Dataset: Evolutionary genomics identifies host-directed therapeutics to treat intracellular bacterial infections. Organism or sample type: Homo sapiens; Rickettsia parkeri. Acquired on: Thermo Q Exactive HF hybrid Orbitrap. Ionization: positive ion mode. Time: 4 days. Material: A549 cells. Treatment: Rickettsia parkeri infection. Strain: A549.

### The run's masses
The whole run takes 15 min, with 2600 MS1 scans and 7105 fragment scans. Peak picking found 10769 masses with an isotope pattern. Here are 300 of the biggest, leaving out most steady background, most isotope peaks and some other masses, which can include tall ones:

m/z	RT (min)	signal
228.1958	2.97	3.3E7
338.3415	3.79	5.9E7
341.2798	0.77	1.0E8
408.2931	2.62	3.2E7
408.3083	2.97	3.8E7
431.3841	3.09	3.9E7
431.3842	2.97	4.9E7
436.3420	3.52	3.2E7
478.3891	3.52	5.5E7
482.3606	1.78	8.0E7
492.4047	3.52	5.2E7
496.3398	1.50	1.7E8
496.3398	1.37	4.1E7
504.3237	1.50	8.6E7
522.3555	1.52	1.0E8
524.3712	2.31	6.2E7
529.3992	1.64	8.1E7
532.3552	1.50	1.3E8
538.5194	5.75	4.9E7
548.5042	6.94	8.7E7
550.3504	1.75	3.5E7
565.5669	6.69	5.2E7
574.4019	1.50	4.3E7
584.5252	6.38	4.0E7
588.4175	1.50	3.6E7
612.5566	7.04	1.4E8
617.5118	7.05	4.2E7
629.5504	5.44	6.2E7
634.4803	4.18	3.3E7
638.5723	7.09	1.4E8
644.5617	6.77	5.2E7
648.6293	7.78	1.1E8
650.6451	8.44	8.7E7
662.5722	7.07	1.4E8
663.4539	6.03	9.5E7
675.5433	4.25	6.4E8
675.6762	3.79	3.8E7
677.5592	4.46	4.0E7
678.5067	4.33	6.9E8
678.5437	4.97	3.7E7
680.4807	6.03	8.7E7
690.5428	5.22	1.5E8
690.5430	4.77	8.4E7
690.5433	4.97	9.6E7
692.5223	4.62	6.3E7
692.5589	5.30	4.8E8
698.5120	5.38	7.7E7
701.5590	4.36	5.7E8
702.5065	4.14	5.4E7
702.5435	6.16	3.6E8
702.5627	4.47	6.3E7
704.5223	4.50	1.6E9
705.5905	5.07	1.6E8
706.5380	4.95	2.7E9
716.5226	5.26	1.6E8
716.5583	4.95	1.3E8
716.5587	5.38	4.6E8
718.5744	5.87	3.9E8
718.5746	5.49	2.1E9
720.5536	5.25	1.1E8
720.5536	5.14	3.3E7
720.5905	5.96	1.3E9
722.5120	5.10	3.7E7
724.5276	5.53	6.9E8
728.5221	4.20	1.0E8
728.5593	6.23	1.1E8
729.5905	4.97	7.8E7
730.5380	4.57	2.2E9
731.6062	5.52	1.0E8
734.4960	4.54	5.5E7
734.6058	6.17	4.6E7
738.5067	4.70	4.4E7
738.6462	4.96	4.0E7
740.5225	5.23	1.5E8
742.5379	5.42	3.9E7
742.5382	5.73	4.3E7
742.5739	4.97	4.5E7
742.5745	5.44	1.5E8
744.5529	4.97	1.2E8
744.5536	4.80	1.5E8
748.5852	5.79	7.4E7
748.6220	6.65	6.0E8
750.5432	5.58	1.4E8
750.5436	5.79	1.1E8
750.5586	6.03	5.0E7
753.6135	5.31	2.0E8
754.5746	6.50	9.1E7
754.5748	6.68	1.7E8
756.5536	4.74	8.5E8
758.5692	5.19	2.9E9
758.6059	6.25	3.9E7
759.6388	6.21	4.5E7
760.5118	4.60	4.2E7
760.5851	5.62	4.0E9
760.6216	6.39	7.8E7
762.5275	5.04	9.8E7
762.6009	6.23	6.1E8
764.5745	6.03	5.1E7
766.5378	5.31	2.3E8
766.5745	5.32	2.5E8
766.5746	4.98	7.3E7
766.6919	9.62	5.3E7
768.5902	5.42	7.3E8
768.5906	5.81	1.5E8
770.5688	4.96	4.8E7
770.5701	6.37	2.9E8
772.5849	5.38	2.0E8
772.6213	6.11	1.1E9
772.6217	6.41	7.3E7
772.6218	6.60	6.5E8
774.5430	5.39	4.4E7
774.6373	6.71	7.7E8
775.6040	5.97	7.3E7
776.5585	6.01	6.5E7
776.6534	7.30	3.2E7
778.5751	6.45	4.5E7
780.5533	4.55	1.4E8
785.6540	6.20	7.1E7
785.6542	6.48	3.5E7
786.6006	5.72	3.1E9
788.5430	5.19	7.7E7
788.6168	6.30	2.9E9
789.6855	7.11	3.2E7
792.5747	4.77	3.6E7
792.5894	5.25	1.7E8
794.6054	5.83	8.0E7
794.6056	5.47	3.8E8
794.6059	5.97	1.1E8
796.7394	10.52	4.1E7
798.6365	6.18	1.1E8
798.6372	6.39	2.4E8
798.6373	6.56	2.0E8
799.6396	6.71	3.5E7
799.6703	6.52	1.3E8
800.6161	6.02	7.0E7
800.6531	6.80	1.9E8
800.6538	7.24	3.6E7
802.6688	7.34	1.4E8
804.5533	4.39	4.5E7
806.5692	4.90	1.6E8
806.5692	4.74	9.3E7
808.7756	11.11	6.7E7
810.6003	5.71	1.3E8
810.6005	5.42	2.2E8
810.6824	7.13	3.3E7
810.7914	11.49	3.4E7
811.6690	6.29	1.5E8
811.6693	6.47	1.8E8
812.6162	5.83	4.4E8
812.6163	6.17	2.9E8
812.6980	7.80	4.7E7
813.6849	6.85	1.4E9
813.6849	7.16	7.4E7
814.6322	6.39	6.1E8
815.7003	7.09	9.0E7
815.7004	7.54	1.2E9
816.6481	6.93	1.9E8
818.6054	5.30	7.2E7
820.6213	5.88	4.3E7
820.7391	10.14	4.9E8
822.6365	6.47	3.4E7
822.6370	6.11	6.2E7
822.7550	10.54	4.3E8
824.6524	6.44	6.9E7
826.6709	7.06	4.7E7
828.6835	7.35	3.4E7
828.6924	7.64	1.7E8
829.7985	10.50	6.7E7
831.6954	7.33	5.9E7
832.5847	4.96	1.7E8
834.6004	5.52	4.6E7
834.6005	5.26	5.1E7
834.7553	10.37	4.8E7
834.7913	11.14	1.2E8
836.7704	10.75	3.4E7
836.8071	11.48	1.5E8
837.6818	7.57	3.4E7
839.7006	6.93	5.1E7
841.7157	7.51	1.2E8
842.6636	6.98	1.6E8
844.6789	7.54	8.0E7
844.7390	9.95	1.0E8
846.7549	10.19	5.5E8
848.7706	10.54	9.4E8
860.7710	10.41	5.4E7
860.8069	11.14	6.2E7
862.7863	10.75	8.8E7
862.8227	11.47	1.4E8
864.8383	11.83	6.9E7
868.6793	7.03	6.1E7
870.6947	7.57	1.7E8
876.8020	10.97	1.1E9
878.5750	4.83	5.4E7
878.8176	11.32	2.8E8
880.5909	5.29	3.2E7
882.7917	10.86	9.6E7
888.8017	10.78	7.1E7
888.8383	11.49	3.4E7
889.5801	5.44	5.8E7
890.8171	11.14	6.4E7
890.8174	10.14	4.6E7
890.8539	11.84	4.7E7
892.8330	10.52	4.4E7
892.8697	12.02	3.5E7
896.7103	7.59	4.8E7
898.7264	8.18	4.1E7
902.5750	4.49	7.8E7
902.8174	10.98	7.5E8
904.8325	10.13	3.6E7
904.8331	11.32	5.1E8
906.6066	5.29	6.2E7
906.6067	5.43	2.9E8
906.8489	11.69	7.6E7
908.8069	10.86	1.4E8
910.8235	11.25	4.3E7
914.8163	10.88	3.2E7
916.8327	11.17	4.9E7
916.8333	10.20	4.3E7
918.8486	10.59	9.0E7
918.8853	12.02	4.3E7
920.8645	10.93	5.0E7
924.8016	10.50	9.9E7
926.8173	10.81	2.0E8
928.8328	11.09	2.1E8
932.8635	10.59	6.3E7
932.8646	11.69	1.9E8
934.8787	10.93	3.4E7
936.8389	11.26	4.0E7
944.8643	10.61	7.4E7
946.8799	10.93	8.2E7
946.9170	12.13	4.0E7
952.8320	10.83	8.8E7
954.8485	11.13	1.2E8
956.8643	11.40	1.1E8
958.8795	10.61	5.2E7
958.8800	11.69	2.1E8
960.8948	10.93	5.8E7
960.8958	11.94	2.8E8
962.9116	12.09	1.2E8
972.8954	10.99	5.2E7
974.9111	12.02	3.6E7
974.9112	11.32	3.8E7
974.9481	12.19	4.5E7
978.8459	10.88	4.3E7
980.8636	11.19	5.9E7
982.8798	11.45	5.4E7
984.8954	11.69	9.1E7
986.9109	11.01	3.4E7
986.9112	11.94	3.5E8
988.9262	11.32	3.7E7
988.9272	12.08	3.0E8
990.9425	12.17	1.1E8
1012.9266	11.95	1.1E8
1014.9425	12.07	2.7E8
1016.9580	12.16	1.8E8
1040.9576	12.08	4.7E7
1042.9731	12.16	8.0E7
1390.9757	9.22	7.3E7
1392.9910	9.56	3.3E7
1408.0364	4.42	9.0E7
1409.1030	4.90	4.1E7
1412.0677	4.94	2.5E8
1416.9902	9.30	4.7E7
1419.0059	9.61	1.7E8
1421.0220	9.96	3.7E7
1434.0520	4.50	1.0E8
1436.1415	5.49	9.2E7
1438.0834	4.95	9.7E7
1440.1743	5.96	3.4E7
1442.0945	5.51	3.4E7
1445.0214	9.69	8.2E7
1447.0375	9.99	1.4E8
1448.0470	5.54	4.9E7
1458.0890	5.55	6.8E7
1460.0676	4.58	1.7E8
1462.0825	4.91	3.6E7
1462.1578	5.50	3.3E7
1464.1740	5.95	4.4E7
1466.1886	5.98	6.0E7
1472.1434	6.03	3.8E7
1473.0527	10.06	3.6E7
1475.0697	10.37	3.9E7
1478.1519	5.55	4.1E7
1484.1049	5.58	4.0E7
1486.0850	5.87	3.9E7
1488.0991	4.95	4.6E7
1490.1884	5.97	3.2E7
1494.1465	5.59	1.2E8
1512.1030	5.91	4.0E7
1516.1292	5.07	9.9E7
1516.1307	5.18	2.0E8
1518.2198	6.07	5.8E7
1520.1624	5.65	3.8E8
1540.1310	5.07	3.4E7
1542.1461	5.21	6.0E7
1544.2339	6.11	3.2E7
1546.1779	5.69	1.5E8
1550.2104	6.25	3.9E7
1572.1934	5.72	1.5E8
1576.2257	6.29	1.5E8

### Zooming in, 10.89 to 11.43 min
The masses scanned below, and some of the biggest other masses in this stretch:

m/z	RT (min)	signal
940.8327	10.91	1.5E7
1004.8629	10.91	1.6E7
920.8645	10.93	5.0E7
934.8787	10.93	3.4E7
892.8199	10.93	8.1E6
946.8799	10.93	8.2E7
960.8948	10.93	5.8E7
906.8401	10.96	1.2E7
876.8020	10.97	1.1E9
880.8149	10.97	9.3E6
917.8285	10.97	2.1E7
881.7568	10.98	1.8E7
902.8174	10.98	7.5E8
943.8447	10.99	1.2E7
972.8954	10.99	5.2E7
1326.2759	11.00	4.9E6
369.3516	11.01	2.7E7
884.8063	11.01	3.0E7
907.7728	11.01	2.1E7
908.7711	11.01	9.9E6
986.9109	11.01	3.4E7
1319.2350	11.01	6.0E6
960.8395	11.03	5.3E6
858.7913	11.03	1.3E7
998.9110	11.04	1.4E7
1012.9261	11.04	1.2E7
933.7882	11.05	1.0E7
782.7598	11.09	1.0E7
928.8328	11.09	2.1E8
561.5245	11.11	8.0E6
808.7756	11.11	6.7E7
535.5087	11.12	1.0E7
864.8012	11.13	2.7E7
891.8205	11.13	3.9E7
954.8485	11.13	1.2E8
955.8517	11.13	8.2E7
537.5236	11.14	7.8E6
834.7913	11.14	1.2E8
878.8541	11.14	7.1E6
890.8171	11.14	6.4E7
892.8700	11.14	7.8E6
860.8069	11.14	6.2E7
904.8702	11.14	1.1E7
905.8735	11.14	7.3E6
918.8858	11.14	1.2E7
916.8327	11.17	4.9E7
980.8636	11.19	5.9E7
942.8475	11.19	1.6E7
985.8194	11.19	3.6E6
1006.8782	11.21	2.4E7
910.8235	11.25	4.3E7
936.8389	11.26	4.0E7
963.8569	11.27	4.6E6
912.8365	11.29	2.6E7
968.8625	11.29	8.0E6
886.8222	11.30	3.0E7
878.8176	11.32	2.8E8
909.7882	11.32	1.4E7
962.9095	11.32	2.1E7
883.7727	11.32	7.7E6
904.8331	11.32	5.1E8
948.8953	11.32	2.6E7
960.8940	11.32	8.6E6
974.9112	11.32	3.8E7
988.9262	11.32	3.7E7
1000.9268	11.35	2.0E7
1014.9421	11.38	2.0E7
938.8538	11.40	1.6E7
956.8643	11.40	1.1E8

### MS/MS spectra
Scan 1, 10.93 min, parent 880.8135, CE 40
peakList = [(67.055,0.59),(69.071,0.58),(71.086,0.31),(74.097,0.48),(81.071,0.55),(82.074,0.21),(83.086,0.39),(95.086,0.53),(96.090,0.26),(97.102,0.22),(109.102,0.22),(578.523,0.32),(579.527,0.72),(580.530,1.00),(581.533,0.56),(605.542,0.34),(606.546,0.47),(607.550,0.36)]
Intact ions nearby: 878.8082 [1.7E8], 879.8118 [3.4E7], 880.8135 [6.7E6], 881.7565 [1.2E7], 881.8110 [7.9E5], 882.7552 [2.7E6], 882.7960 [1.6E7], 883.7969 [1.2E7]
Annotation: Small ions: 95.086 C7H11+, 81.071 C6H9+, 74.097 C4H12N+, 69.071 C5H9+, 67.055 C5H7+.

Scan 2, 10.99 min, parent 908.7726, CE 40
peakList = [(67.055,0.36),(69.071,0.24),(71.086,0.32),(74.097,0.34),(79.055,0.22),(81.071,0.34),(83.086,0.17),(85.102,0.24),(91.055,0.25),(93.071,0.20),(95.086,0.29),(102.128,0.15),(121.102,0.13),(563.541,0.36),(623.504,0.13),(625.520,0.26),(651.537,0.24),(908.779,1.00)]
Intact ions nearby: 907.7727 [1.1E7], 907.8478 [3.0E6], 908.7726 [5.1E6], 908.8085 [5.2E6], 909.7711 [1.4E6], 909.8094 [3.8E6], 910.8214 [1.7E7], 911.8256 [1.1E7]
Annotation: Tentative composition C57H104NaO6+. The spectrum may be mixed.

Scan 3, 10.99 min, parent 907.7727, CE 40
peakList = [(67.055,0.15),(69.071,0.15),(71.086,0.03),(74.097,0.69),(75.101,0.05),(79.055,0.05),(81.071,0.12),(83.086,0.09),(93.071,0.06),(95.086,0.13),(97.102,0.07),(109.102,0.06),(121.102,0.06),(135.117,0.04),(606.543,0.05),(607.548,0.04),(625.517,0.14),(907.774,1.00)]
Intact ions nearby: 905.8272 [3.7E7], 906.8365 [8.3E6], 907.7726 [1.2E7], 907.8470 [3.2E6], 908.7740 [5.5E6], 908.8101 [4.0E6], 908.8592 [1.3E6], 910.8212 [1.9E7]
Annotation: Ion formula C57H104NaO6+; adduct and structure open.

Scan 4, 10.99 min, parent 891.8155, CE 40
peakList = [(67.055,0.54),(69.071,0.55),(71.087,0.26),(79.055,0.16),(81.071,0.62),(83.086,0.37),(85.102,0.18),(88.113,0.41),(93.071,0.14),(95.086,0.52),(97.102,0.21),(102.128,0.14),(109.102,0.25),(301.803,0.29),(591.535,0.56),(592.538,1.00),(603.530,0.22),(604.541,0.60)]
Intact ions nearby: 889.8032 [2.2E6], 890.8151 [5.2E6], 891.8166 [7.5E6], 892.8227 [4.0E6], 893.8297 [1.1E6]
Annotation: Small ions: 95.086 C7H11+, 88.113 C5H14N+, 83.086 C6H11+, 81.071 C6H9+, 67.055 C5H7+.

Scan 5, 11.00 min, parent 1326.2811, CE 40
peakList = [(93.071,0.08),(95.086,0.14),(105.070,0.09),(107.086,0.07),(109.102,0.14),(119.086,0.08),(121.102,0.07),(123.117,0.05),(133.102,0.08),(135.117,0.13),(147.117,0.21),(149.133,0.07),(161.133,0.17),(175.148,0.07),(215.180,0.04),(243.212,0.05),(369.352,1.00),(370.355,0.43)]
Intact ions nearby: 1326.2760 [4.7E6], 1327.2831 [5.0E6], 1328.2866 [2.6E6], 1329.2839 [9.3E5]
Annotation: Small ions: 119.086 C9H11+, 109.102 C8H13+, 105.070 C8H9+, 95.086 C7H11+, 93.071 C7H9+.

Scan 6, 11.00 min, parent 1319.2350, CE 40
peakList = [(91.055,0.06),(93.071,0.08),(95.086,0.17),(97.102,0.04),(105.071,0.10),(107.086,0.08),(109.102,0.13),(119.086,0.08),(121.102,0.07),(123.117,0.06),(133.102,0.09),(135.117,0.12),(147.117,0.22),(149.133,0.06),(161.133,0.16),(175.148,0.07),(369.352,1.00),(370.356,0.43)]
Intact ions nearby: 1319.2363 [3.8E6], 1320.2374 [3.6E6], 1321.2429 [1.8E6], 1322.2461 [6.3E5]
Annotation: Small ions: 135.117 C10H15+, 133.102 C10H13+, 109.102 C8H13+, 105.071 C8H9+, 95.086 C7H11+.

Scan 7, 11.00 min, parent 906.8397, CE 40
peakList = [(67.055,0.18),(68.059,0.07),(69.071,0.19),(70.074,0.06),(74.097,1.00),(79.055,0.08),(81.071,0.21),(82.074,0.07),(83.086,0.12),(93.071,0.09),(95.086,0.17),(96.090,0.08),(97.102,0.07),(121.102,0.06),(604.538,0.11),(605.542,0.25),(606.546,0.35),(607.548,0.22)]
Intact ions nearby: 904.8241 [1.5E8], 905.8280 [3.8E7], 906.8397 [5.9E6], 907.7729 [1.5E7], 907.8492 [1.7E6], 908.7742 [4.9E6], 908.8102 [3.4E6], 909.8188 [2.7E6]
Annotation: Small ions: 95.086 C7H11+, 81.071 C6H9+, 74.097 C4H12N+, 69.071 C5H9+, 67.055 C5H7+.

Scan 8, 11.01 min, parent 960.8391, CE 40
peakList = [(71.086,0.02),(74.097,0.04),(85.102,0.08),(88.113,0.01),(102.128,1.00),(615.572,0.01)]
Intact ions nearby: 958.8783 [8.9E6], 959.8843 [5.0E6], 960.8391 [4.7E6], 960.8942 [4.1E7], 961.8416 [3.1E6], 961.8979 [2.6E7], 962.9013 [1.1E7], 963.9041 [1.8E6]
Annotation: Tentative composition C63H110NO5+. This ion alone may not settle the call. Confidence 0.81. The spectrum may be mixed.

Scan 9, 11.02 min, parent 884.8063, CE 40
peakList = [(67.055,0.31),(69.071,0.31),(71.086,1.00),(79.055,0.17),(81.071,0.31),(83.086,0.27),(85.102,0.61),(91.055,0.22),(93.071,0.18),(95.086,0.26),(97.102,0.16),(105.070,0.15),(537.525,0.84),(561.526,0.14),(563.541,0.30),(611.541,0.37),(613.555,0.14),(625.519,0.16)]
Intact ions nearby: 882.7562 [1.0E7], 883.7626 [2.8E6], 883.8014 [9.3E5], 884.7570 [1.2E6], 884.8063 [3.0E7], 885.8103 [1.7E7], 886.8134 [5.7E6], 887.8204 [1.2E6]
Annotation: Tentative composition C57H106NO5+.

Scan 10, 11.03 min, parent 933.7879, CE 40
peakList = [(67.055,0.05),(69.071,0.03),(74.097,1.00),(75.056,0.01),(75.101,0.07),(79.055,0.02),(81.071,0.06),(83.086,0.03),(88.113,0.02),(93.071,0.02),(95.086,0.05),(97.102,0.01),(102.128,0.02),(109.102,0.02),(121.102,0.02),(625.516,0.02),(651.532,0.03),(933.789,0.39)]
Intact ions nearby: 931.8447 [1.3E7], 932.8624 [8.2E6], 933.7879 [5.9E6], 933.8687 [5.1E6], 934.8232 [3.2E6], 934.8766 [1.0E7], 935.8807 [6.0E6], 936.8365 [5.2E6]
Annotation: Tentative composition C59H106NaO6+. Some main peaks are unassigned, so the spectrum may be mixed.

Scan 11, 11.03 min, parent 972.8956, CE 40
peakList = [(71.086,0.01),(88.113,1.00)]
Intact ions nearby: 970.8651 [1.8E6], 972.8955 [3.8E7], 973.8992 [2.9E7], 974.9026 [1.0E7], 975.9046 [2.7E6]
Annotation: Tentative composition C62H118NO6+. Confidence 0.78.

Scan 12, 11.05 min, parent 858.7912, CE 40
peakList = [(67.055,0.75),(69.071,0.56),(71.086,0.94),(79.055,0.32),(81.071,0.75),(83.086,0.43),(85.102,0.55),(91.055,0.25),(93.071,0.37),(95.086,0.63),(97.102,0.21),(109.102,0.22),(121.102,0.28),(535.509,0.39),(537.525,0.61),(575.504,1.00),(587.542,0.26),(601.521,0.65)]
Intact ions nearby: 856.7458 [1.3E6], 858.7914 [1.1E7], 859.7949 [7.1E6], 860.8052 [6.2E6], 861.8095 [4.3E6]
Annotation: Ion formula C55H104NO5+; adduct and structure open. Confidence 0.92. Class: Glycerolipids.

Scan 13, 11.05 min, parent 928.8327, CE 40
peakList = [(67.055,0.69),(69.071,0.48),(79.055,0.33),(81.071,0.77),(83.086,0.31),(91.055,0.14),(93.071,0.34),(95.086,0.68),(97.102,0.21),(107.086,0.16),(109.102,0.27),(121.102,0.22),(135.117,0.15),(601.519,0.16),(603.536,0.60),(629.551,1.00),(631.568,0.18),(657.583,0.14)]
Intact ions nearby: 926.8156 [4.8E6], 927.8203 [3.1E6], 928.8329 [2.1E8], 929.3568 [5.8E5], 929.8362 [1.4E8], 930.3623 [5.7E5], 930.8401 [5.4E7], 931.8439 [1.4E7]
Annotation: Level 3: TG 56:4 | C59H106O6 | [M+NH4]+. Sum composition; the individual chains are not resolved.

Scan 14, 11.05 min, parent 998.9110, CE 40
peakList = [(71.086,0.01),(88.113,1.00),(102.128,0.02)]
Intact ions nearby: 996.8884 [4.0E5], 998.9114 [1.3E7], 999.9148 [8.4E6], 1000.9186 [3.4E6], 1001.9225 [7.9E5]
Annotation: Tentative composition C64H120NO6+. Confidence 0.82.

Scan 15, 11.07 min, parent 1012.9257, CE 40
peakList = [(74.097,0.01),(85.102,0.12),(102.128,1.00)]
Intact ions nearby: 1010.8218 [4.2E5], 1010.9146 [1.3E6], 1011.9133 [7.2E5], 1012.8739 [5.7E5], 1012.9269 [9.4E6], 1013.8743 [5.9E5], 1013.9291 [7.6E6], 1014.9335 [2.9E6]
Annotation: Tentative composition C65H122NO6+. Confidence 0.88.

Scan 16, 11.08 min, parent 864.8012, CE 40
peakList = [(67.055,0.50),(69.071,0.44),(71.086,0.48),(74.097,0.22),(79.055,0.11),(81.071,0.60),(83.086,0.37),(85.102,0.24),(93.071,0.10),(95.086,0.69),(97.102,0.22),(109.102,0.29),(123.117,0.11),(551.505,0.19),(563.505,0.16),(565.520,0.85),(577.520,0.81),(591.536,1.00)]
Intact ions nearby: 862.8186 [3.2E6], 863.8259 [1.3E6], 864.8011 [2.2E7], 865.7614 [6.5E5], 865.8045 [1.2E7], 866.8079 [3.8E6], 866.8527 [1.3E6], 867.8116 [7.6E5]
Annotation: Ion formula C54H106NO6+; adduct and structure open. Confidence 0.98.

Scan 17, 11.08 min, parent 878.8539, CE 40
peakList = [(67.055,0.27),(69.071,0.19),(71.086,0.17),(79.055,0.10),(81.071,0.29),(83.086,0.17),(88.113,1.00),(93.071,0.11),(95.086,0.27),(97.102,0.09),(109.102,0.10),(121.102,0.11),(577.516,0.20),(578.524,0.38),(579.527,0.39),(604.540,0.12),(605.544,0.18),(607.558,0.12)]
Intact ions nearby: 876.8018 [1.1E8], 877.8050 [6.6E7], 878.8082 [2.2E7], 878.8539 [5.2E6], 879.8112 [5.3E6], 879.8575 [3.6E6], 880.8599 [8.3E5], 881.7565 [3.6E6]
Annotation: Tentative composition C56H112NO5+. This spectrum alone may not be enough to confirm it. Confidence 0.64. The spectrum may be mixed.

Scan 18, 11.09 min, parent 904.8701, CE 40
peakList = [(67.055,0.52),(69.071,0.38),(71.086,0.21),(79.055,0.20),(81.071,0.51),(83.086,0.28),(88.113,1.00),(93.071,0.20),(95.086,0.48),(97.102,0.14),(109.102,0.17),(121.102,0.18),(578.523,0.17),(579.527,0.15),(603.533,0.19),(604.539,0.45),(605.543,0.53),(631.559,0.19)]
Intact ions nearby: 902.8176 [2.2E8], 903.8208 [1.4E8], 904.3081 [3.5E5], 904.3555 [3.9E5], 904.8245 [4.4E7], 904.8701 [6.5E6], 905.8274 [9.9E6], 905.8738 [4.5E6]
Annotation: Small ions: 95.086 C7H11+, 88.113 C5H14N+, 81.071 C6H9+, 69.071 C5H9+, 67.055 C5H7+. The spectrum may be mixed.

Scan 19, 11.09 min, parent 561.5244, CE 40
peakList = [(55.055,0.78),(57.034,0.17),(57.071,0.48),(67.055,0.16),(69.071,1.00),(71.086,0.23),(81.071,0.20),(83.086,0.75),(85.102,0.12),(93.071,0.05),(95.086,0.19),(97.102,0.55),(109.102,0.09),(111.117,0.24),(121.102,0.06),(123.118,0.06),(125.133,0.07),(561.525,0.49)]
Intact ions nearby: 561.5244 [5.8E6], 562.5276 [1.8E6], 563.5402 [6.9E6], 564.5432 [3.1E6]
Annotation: Small ions: 111.117 C8H15+, 97.102 C7H13+, 83.086 C6H11+, 71.086 C5H11+, 69.071 C5H9+.

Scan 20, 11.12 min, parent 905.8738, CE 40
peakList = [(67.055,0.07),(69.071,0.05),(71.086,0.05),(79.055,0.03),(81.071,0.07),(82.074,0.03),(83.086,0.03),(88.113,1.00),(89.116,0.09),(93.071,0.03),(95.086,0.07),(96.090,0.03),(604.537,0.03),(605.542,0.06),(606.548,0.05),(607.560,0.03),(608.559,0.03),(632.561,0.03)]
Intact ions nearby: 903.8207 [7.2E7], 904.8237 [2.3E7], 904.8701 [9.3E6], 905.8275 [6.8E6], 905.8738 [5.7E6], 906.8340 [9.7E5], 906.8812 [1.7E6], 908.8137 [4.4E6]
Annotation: Small ions: 95.086 C7H11+, 88.113 C5H14N+, 81.071 C6H9+, 71.086 C5H11+, 67.055 C5H7+. The spectrum may be mixed.

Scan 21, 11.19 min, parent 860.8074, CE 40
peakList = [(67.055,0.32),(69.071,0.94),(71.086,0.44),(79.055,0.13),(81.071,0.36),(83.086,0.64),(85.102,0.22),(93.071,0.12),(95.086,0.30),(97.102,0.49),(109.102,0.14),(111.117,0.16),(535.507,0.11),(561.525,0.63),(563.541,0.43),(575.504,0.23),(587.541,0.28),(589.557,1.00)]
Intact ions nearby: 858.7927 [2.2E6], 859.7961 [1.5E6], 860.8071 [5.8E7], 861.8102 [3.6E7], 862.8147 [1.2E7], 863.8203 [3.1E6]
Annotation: Ion formula C55H106NO5+; adduct and structure open. Confidence 0.99.

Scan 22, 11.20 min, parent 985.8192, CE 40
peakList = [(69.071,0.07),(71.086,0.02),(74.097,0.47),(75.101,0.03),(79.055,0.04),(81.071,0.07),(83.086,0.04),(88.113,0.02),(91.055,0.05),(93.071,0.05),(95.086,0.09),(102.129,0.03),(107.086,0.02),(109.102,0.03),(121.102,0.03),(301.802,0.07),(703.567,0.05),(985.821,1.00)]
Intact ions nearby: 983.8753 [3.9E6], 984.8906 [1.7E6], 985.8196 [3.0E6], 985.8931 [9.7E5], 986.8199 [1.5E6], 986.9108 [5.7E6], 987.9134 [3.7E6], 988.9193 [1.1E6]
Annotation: Tentative composition C63H110NaO6+.

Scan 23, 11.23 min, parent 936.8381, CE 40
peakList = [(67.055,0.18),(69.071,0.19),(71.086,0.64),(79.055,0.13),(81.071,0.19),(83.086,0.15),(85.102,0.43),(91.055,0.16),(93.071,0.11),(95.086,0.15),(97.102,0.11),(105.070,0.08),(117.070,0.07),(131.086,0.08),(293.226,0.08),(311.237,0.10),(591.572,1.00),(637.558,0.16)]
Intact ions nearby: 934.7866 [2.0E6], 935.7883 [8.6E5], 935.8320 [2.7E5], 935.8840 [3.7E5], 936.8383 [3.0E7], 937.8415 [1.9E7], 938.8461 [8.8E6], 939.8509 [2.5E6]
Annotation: Tentative composition C61H110NO5+. Confidence 0.78.

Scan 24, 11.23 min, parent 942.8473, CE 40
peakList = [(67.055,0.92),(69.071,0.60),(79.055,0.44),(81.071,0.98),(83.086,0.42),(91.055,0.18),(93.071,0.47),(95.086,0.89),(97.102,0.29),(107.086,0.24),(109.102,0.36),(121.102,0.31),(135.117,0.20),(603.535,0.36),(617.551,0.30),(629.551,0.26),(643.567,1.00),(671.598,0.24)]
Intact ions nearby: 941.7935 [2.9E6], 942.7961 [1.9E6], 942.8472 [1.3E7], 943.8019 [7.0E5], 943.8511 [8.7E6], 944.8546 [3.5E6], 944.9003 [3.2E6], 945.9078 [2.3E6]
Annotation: Tentative composition C60H112NO6+. Confidence 0.81.

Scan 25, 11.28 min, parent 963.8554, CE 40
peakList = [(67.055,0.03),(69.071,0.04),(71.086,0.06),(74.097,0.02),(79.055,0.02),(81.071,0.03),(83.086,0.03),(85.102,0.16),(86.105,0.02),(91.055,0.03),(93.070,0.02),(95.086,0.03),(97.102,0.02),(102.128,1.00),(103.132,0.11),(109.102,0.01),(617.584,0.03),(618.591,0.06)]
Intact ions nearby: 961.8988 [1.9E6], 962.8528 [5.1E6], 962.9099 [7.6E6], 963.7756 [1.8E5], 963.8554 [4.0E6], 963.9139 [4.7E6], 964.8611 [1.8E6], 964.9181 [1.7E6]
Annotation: Small ions: 102.128 C6H16N+, 85.102 C6H13+, 71.086 C5H11+. The spectrum may be mixed.

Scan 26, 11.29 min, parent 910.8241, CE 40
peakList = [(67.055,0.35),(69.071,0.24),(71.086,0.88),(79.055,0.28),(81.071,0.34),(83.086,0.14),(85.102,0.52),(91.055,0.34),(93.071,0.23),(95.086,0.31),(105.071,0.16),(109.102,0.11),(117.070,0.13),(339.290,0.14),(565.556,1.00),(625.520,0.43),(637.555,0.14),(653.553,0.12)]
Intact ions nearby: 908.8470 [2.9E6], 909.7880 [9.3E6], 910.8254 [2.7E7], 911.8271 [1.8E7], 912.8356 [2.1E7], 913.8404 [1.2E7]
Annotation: Tentative composition C59H108NO5+. Confidence 0.65.

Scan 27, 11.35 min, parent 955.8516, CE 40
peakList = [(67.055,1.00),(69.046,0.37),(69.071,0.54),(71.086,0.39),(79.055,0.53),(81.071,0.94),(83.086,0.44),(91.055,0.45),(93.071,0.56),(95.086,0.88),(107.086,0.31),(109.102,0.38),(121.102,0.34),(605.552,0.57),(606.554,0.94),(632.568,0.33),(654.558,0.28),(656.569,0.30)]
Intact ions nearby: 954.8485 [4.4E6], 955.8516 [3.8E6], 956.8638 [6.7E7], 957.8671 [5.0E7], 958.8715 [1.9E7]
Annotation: Tentative composition C61H112NO6+.

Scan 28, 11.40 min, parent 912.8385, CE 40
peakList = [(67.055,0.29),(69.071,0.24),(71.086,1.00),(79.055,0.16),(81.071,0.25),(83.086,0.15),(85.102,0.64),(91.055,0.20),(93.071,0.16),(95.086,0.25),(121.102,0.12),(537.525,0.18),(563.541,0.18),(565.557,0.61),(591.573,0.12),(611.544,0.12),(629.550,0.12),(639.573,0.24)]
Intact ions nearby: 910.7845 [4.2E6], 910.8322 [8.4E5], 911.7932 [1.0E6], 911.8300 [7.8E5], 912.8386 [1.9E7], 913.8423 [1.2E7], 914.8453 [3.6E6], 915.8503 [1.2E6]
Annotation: Tentative composition C59H110NO5+. Confidence 0.50.

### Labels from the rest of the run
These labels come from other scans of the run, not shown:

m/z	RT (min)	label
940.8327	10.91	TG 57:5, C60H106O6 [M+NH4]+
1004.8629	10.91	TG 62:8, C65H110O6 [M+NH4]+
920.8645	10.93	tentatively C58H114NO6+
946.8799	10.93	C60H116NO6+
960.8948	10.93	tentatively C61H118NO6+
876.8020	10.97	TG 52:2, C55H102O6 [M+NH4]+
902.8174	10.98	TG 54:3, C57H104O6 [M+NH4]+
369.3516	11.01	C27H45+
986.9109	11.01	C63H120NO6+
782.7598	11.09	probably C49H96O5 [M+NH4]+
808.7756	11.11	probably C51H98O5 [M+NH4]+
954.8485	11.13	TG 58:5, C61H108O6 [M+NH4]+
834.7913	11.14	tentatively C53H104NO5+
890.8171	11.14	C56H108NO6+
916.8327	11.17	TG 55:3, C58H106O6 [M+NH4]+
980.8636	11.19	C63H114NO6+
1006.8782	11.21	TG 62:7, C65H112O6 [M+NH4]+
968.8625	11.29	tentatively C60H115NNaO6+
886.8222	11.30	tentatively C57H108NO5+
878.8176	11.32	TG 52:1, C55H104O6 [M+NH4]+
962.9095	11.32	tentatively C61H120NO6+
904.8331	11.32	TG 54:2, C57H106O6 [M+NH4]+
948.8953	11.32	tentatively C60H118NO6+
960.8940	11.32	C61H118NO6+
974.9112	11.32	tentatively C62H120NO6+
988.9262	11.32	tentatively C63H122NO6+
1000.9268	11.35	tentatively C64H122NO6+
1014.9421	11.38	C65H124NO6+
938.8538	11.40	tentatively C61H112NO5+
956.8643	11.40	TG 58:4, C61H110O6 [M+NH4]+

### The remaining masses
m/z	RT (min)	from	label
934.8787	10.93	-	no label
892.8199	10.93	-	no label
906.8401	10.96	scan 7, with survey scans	probably an isotope peak of 902.8174
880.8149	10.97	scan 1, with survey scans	probably an isotope peak of 876.8020
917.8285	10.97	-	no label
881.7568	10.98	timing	probably [M+Na]+ of the molecule that gives 876.8020 (TG 52:2)
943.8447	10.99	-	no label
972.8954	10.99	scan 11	tentatively C62H118NO6+
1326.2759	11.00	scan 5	no label
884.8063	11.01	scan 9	tentatively C57H106NO5+
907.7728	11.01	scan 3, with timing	probably [M+Na]+ of the molecule that gives 902.8174 (TG 54:3)
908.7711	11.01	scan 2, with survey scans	probably an isotope peak of 907.7728
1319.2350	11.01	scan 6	no label
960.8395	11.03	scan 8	tentatively C63H110NO5+ (the spectrum may be mixed)
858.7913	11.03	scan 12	C55H104NO5+
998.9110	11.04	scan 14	tentatively C64H120NO6+
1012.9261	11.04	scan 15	tentatively C65H122NO6+
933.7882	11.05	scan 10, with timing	probably [M+Na]+ of the molecule that gives 928.8328 (TG 56:4)
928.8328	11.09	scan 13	TG 56:4, C59H106O6 [M+NH4]+
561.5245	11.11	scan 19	no label
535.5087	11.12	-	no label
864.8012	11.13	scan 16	C54H106NO6+
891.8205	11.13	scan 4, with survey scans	probably an isotope peak of 890.8171
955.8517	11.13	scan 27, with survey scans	probably an isotope peak of 954.8485
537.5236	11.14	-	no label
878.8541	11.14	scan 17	tentatively C56H112NO5+ (the spectrum may be mixed)
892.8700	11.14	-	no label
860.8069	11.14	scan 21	C55H106NO5+
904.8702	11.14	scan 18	no label
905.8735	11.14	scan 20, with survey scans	probably an isotope peak of 904.8702
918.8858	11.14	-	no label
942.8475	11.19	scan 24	tentatively C60H112NO6+
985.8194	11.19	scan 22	tentatively C63H110NaO6+
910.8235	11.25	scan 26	tentatively C59H108NO5+
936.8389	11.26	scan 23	tentatively C61H110NO5+
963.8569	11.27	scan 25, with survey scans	probably an isotope peak of 962.8530
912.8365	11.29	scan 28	tentatively C59H110NO5+
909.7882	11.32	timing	probably [M+Na]+ of the molecule that gives 904.8331 (TG 54:2)
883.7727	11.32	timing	probably [M+Na]+ of the molecule that gives 878.8176 (TG 52:1)

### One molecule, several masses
- At 10.97 min, 2 masses probably come from one molecule, TG 52:2 (C55H102O6): 876.8020 [M+NH4]+ and 881.7568 [M+Na]+.
- At 10.98 min, 2 masses probably come from one molecule, TG 54:3 (C57H104O6): 902.8174 [M+NH4]+ and 907.7728 [M+Na]+.
- At 11.09 min, 2 masses probably come from one molecule, TG 56:4 (C59H106O6): 928.8328 [M+NH4]+ and 933.7882 [M+Na]+.
- At 11.32 min, 2 masses probably come from one molecule, TG 52:1 (C55H104O6): 878.8176 [M+NH4]+ and 883.7727 [M+Na]+.
- At 11.32 min, 2 masses probably come from one molecule, TG 54:2 (C57H106O6): 904.8331 [M+NH4]+ and 909.7882 [M+Na]+.